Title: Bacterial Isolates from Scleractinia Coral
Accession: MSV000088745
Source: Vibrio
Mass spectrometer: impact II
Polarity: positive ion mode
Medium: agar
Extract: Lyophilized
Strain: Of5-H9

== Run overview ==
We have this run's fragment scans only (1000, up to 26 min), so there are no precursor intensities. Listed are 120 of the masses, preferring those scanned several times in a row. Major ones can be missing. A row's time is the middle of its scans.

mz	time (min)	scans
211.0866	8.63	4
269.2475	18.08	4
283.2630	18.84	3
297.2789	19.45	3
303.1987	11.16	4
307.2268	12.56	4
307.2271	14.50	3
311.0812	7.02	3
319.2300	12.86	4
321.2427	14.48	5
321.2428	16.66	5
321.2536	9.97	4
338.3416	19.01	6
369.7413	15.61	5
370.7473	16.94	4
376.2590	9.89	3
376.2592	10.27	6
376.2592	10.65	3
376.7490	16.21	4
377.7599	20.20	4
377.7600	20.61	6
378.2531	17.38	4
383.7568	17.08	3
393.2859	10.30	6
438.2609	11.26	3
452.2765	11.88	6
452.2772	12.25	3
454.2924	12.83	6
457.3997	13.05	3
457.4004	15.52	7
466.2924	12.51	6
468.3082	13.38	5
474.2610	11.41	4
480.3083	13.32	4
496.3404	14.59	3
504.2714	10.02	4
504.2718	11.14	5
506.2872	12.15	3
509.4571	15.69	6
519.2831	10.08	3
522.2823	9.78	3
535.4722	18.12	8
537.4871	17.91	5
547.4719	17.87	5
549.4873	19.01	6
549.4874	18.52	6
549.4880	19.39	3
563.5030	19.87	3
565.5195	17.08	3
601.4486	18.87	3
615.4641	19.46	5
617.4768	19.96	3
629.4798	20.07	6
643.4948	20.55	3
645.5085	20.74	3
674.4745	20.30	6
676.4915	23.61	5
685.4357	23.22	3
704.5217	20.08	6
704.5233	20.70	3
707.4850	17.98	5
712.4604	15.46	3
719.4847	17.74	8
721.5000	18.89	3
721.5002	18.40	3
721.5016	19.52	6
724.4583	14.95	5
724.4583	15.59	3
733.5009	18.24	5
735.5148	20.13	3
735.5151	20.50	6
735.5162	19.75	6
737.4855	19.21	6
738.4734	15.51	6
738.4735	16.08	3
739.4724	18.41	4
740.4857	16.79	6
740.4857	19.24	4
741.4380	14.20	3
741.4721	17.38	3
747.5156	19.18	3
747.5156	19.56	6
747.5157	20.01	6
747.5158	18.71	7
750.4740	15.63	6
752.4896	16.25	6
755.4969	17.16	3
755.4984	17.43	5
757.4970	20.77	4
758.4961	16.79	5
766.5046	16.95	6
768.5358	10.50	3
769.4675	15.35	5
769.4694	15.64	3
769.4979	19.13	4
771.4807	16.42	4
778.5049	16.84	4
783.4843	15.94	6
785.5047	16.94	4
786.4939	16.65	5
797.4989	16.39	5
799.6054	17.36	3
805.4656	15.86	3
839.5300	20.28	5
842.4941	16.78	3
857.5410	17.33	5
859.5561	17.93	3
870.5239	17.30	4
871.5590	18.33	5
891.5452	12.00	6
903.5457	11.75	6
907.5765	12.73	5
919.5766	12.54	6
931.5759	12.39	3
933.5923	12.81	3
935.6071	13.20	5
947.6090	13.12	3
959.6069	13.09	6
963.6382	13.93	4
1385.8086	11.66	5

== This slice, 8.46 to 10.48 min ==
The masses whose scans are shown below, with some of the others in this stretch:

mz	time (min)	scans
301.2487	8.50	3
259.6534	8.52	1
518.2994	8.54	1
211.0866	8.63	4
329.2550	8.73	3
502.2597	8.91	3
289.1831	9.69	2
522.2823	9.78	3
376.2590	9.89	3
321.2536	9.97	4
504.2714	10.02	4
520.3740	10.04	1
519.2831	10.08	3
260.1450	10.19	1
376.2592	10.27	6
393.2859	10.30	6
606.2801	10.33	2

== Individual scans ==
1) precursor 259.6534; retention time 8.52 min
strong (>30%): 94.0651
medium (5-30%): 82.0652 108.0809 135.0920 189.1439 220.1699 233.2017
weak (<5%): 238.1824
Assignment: No formula scored well. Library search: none.

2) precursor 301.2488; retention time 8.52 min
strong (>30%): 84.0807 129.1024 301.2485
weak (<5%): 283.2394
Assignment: [M+H]+ of C16H32N2O3; best candidate, uncertain: Lys-C10:0, CCCCCCCCCC(=O)NC(CCCCN)C(=O)O. Likely class: Carboxylic acids and derivatives.
Candidates for C16H32N2O3 [M+H]+, with the chance of each:
  Lys-C10:0, CCCCCCCCCC(=O)NC(CCCCN)C(=O)O, p=0.54
  none of these, p=0.46

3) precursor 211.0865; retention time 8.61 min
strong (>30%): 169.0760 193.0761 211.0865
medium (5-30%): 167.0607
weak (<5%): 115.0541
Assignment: Neutral losses: H2O to 193.0761, C2H2O to 169.0760. Likely 1-acetyl beta carboline, CC(=O)c1nccc2c1[nH]c1ccccc12 (C13H10N2O, [M+H]+).
Candidates for C13H10N2O [M+H]+, with the chance of each:
  1-acetyl beta carboline, CC(=O)c1nccc2c1[nH]c1ccccc12, p=0.74
  1-(3H-benzo[e]benzimidazol-2-yl)ethanone, CC(=O)c1nc2c(ccc3ccccc32)[nH]1, p=0.05
  none of these, p=0.21

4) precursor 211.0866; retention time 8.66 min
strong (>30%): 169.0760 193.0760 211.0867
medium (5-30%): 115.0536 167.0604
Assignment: Neutral losses: H2O to 193.0760, C2H2O to 169.0760. Likely 1-acetyl beta carboline, CC(=O)c1nccc2c1[nH]c1ccccc12 (C13H10N2O, [M+H]+).
Candidates for C13H10N2O [M+H]+, with the chance of each:
  1-acetyl beta carboline, CC(=O)c1nccc2c1[nH]c1ccccc12, p=0.74
  1-(3H-benzo[e]benzimidazol-2-yl)ethanone, CC(=O)c1nc2c(ccc3ccccc32)[nH]1, p=0.05
  none of these, p=0.21

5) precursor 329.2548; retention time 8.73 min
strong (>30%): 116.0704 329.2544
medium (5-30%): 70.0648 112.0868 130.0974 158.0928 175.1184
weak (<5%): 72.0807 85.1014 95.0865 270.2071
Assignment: Likely formula C16H32N4O3 ([M+H]+, ion C16H33N4O3+). Likely class: Carboxylic acids and derivatives.

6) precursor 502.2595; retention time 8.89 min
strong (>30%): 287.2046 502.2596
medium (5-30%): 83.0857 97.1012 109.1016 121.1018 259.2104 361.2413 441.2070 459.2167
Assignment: Neutral losses: C2H8NO4P to 361.2413. Small ions: 109.1016 C8H13+, 97.1012 C7H13+, 83.0857 C6H11+. No formula scored well. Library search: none.

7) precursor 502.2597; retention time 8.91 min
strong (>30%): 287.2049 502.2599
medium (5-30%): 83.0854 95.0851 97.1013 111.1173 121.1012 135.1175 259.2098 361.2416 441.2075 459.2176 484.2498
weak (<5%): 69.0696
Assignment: Neutral losses: C2H8NO4P to 361.2416. Small ions: 135.1175 C10H15+, 111.1173 C8H15+, 97.1013 C7H13+, 95.0851 C7H11+, 83.0854 C6H11+. No formula scored well. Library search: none.

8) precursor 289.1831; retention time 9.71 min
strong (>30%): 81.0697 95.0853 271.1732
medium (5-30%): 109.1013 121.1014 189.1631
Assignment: Neutral losses: H2O to 271.1732. Assigned product ions: 271.1732 C15H27O2S+, 189.1631 C14H21+, 109.1013 C8H13+, 95.0853 C7H11+, 81.0697 C6H9+. Likely formula C15H28O3S ([M+H]+, ion C15H29O3S+).

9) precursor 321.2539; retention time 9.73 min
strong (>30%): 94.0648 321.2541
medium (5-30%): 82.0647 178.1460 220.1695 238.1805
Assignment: Assigned ions: 238.1805 C14H24NO2+, 220.1695 C14H22NO+, 94.0648 C6H8N+, 82.0647 C5H8N+. Ion formula probably C19H33N2O2+.

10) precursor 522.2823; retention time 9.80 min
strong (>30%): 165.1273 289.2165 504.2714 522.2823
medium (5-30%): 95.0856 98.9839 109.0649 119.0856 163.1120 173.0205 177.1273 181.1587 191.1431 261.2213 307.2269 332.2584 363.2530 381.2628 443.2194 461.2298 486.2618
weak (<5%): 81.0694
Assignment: Fragments: 504.2714 C24H43NO8P+, 461.2298 C22H38O8P+, 289.2165 C19H29O2+, 165.1273 C11H17O+. Likely formula C24H44NO9P ([M+H]+, ion C24H45NO9P+). Likely class: Glycerophospholipids.

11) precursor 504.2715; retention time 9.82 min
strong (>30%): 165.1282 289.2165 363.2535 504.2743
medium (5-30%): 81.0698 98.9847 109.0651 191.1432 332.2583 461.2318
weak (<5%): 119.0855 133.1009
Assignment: Neutral losses: C2H8NO4P to 363.2535. Ion formula probably C24H43NO8P+. Likely class: Glycerophospholipids.

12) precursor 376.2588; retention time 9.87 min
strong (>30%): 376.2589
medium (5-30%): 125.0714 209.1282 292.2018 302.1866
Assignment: Assigned product ions: 302.1866 C17H24N3O2+, 292.2018 C16H26N3O2+, 209.1282 C11H17N2O2+. Likely CC(C)(C)C(=O)Nc1cc(NC(=O)C(C)(C)C)cc(NC(=O)C(C)(C)C)c1 (C21H33N3O3, [M+H]+). Likely class: Benzene and substituted derivatives.
Candidates for C21H33N3O3 [M+H]+, with the chance of each:
  CC(C)(C)C(=O)Nc1cc(NC(=O)C(C)(C)C)cc(NC(=O)C(C)(C)C)c1, p=0.72
  none of these, p=0.28

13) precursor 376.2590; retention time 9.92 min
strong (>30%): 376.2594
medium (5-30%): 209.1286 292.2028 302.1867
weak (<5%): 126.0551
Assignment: Fragments: 302.1867 C17H24N3O2+, 292.2028 C16H26N3O2+, 209.1286 C11H17N2O2+. Likely formula C21H33N3O3 ([M+H]+, ion C21H34N3O3+).
Candidates for C21H33N3O3 [M+H]+, with the chance of each:
  CC(C)(C)C(=O)Nc1cc(NC(=O)C(C)(C)C)cc(NC(=O)C(C)(C)C)c1, p=0.45
  N-[3,5-bis(2-methylbutanoylamino)phenyl]-2-methylbutanamide, CCC(C)C(=O)Nc1cc(NC(=O)C(C)CC)cc(NC(=O)C(C)CC)c1, p=0.07
  CC(C)(C)C(=O)Nc1ccc(NC(=O)C(C)(C)C)c(NC(=O)C(C)(C)C)c1, p=0.04
  N-[3,5-bis(3-methylbutanoylamino)phenyl]-3-methylbutanamide, CC(C)CC(=O)Nc1cc(NC(=O)CC(C)C)cc(NC(=O)CC(C)C)c1, p=0.04
  none of these, p=0.40

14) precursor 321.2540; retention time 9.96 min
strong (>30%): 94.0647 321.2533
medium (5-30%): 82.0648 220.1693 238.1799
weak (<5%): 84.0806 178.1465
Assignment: Assigned ions: 238.1799 C14H24NO2+, 220.1693 C14H22NO+, 94.0647 C6H8N+, 84.0806 C5H10N+, 82.0648 C5H8N+. Ion formula probably C19H33N2O2+.

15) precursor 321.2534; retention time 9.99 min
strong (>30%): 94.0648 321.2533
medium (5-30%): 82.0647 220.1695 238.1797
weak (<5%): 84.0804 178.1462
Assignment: Ion formula probably C19H33N2O2+.

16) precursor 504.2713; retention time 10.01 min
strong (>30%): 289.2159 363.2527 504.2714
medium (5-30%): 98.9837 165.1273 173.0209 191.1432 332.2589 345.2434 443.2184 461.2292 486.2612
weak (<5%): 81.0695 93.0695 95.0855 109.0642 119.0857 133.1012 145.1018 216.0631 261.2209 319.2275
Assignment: Neutral losses: H2O to 486.2612, C2H8NO4P to 363.2527. Likely formula C24H42NO8P ([M+H]+, ion C24H43NO8P+). Likely class: Glycerophospholipids.

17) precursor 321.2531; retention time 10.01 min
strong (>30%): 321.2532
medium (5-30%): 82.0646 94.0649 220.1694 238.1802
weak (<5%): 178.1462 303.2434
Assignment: Ion formula probably C19H33N2O2+.

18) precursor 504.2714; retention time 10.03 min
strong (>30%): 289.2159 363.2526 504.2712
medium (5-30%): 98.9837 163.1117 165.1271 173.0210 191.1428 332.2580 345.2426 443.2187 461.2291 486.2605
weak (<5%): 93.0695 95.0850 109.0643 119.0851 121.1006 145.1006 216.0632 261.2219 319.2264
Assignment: Neutral losses: H2O to 486.2605, C2H8NO4P to 363.2526. Likely formula C24H42NO8P ([M+H]+, ion C24H43NO8P+). Likely class: Glycerophospholipids.

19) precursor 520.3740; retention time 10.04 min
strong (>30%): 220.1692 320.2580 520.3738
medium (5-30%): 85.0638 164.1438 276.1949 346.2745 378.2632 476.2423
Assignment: Small ions: 164.1438 C11H18N+. Tentative formulas, best first: C29H50N3O5+ 0.49. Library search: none.

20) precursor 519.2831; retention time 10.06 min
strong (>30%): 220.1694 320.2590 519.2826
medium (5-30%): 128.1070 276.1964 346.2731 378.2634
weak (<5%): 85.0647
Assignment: Neutral losses: C2H8NO4P to 378.2634. Small ions: 128.1070 C7H14NO+. No formula scored well. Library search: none.

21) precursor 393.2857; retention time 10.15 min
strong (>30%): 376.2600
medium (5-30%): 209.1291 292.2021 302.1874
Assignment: Neutral losses: NH3 to 376.2600. [M+NH4]+ of C21H33N3O3; best candidate, uncertain: CC(C)(C)C(=O)Nc1cc(NC(=O)C(C)(C)C)cc(NC(=O)C(C)(C)C)c1. Likely class: Benzene and substituted derivatives.
Candidates for C21H33N3O3 [M+NH4]+, with the chance of each:
  CC(C)(C)C(=O)Nc1cc(NC(=O)C(C)(C)C)cc(NC(=O)C(C)(C)C)c1, p=0.65
  N-[3,5-bis(2-methylbutanoylamino)phenyl]-2-methylbutanamide, CCC(C)C(=O)Nc1cc(NC(=O)C(C)CC)cc(NC(=O)C(C)CC)c1, p=0.05
  none of these, p=0.30

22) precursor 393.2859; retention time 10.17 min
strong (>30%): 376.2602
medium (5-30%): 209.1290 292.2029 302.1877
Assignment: Neutral losses: NH3 to 376.2602. [M+NH4]+ of C21H33N3O3; best candidate, uncertain: CC(C)(C)C(=O)Nc1cc(NC(=O)C(C)(C)C)cc(NC(=O)C(C)(C)C)c1. Likely class: Benzene and substituted derivatives.
Candidates for C21H33N3O3 [M+NH4]+, with the chance of each:
  CC(C)(C)C(=O)Nc1cc(NC(=O)C(C)(C)C)cc(NC(=O)C(C)(C)C)c1, p=0.65
  N-[3,5-bis(2-methylbutanoylamino)phenyl]-2-methylbutanamide, CCC(C)C(=O)Nc1cc(NC(=O)C(C)CC)cc(NC(=O)C(C)CC)c1, p=0.05
  none of these, p=0.30

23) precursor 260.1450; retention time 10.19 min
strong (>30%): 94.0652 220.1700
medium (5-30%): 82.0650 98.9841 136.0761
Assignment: Small ions: 94.0652 C6H8N+, 82.0650 C5H8N+. No formula scored well. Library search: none.

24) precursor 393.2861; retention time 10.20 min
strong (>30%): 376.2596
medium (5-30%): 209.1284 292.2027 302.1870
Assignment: Neutral losses: NH3 to 376.2596. [M+NH4]+ of C21H33N3O3; best candidate, uncertain: CC(C)(C)C(=O)Nc1cc(NC(=O)C(C)(C)C)cc(NC(=O)C(C)(C)C)c1. Likely class: Benzene and substituted derivatives.
Candidates for C21H33N3O3 [M+NH4]+, with the chance of each:
  CC(C)(C)C(=O)Nc1cc(NC(=O)C(C)(C)C)cc(NC(=O)C(C)(C)C)c1, p=0.65
  N-[3,5-bis(2-methylbutanoylamino)phenyl]-2-methylbutanamide, CCC(C)C(=O)Nc1cc(NC(=O)C(C)CC)cc(NC(=O)C(C)CC)c1, p=0.05
  none of these, p=0.30

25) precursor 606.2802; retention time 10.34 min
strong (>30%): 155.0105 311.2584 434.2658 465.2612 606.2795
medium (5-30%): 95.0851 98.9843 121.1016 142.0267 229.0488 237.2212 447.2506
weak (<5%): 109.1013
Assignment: Neutral losses: C2H8NO4P to 465.2612. Small ions: 95.0851 C7H11+. Tentative formulas, best first: C24H50NO12P2+ 0.19. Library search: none.

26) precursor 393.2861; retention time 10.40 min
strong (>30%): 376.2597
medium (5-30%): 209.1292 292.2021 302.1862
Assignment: Neutral losses: NH3 to 376.2597. [M+NH4]+ of C21H33N3O3; best candidate, uncertain: CC(C)(C)C(=O)Nc1cc(NC(=O)C(C)(C)C)cc(NC(=O)C(C)(C)C)c1. Likely class: Benzene and substituted derivatives.
Candidates for C21H33N3O3 [M+NH4]+, with the chance of each:
  CC(C)(C)C(=O)Nc1cc(NC(=O)C(C)(C)C)cc(NC(=O)C(C)(C)C)c1, p=0.65
  N-[3,5-bis(2-methylbutanoylamino)phenyl]-2-methylbutanamide, CCC(C)C(=O)Nc1cc(NC(=O)C(C)CC)cc(NC(=O)C(C)CC)c1, p=0.05
  none of these, p=0.30

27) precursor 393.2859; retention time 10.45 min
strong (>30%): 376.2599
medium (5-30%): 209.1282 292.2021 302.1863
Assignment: Neutral losses: NH3 to 376.2599. [M+NH4]+ of C21H33N3O3; best candidate, uncertain: CC(C)(C)C(=O)Nc1cc(NC(=O)C(C)(C)C)cc(NC(=O)C(C)(C)C)c1. Likely class: Benzene and substituted derivatives.
Candidates for C21H33N3O3 [M+NH4]+, with the chance of each:
  CC(C)(C)C(=O)Nc1cc(NC(=O)C(C)(C)C)cc(NC(=O)C(C)(C)C)c1, p=0.65
  N-[3,5-bis(2-methylbutanoylamino)phenyl]-2-methylbutanamide, CCC(C)C(=O)Nc1cc(NC(=O)C(C)CC)cc(NC(=O)C(C)CC)c1, p=0.05
  none of these, p=0.30

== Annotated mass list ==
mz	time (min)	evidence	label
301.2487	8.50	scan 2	tentatively Lys-C10:0, C16H32N2O3 [M+H]+
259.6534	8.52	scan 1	no label
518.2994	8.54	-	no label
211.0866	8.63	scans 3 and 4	likely 1-acetyl beta carboline, C13H10N2O [M+H]+
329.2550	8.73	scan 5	probably C16H32N4O3 [M+H]+
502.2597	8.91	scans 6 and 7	no label
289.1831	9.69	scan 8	probably C15H28O3S [M+H]+
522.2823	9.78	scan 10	probably C24H44NO9P [M+H]+
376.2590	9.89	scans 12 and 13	likely CC(C)(C)C(=O)Nc1cc(NC(=O)C(C)(C)C)cc(NC(=O)C(C)(C)C)c1, C21H33N3O3 [M+H]+, usually a lab contaminant
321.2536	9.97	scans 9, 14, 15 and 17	tentatively C19H33N2O2+
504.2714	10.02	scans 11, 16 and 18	probably C24H42NO8P [M+H]+
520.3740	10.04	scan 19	no label
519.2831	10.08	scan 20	no label
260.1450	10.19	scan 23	no label
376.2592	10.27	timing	probably [M+H]+ of the molecule that gives 393.2859 (C21H33N3O3), usually a lab contaminant
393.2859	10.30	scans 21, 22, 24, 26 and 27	tentatively CC(C)(C)C(=O)Nc1cc(NC(=O)C(C)(C)C)cc(NC(=O)C(C)(C)C)c1, C21H33N3O3 [M+NH4]+, usually a lab contaminant
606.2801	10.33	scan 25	no label

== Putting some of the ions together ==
- At 10.30 min, 2 masses probably come from one molecule, tentatively CC(C)(C)C(=O)Nc1cc(NC(=O)C(C)(C)C)cc(NC(=O)C(C)(C)C)c1 (C21H33N3O3), usually a lab contaminant: 393.2859 [M+NH4]+ and 376.2592 [M+H]+.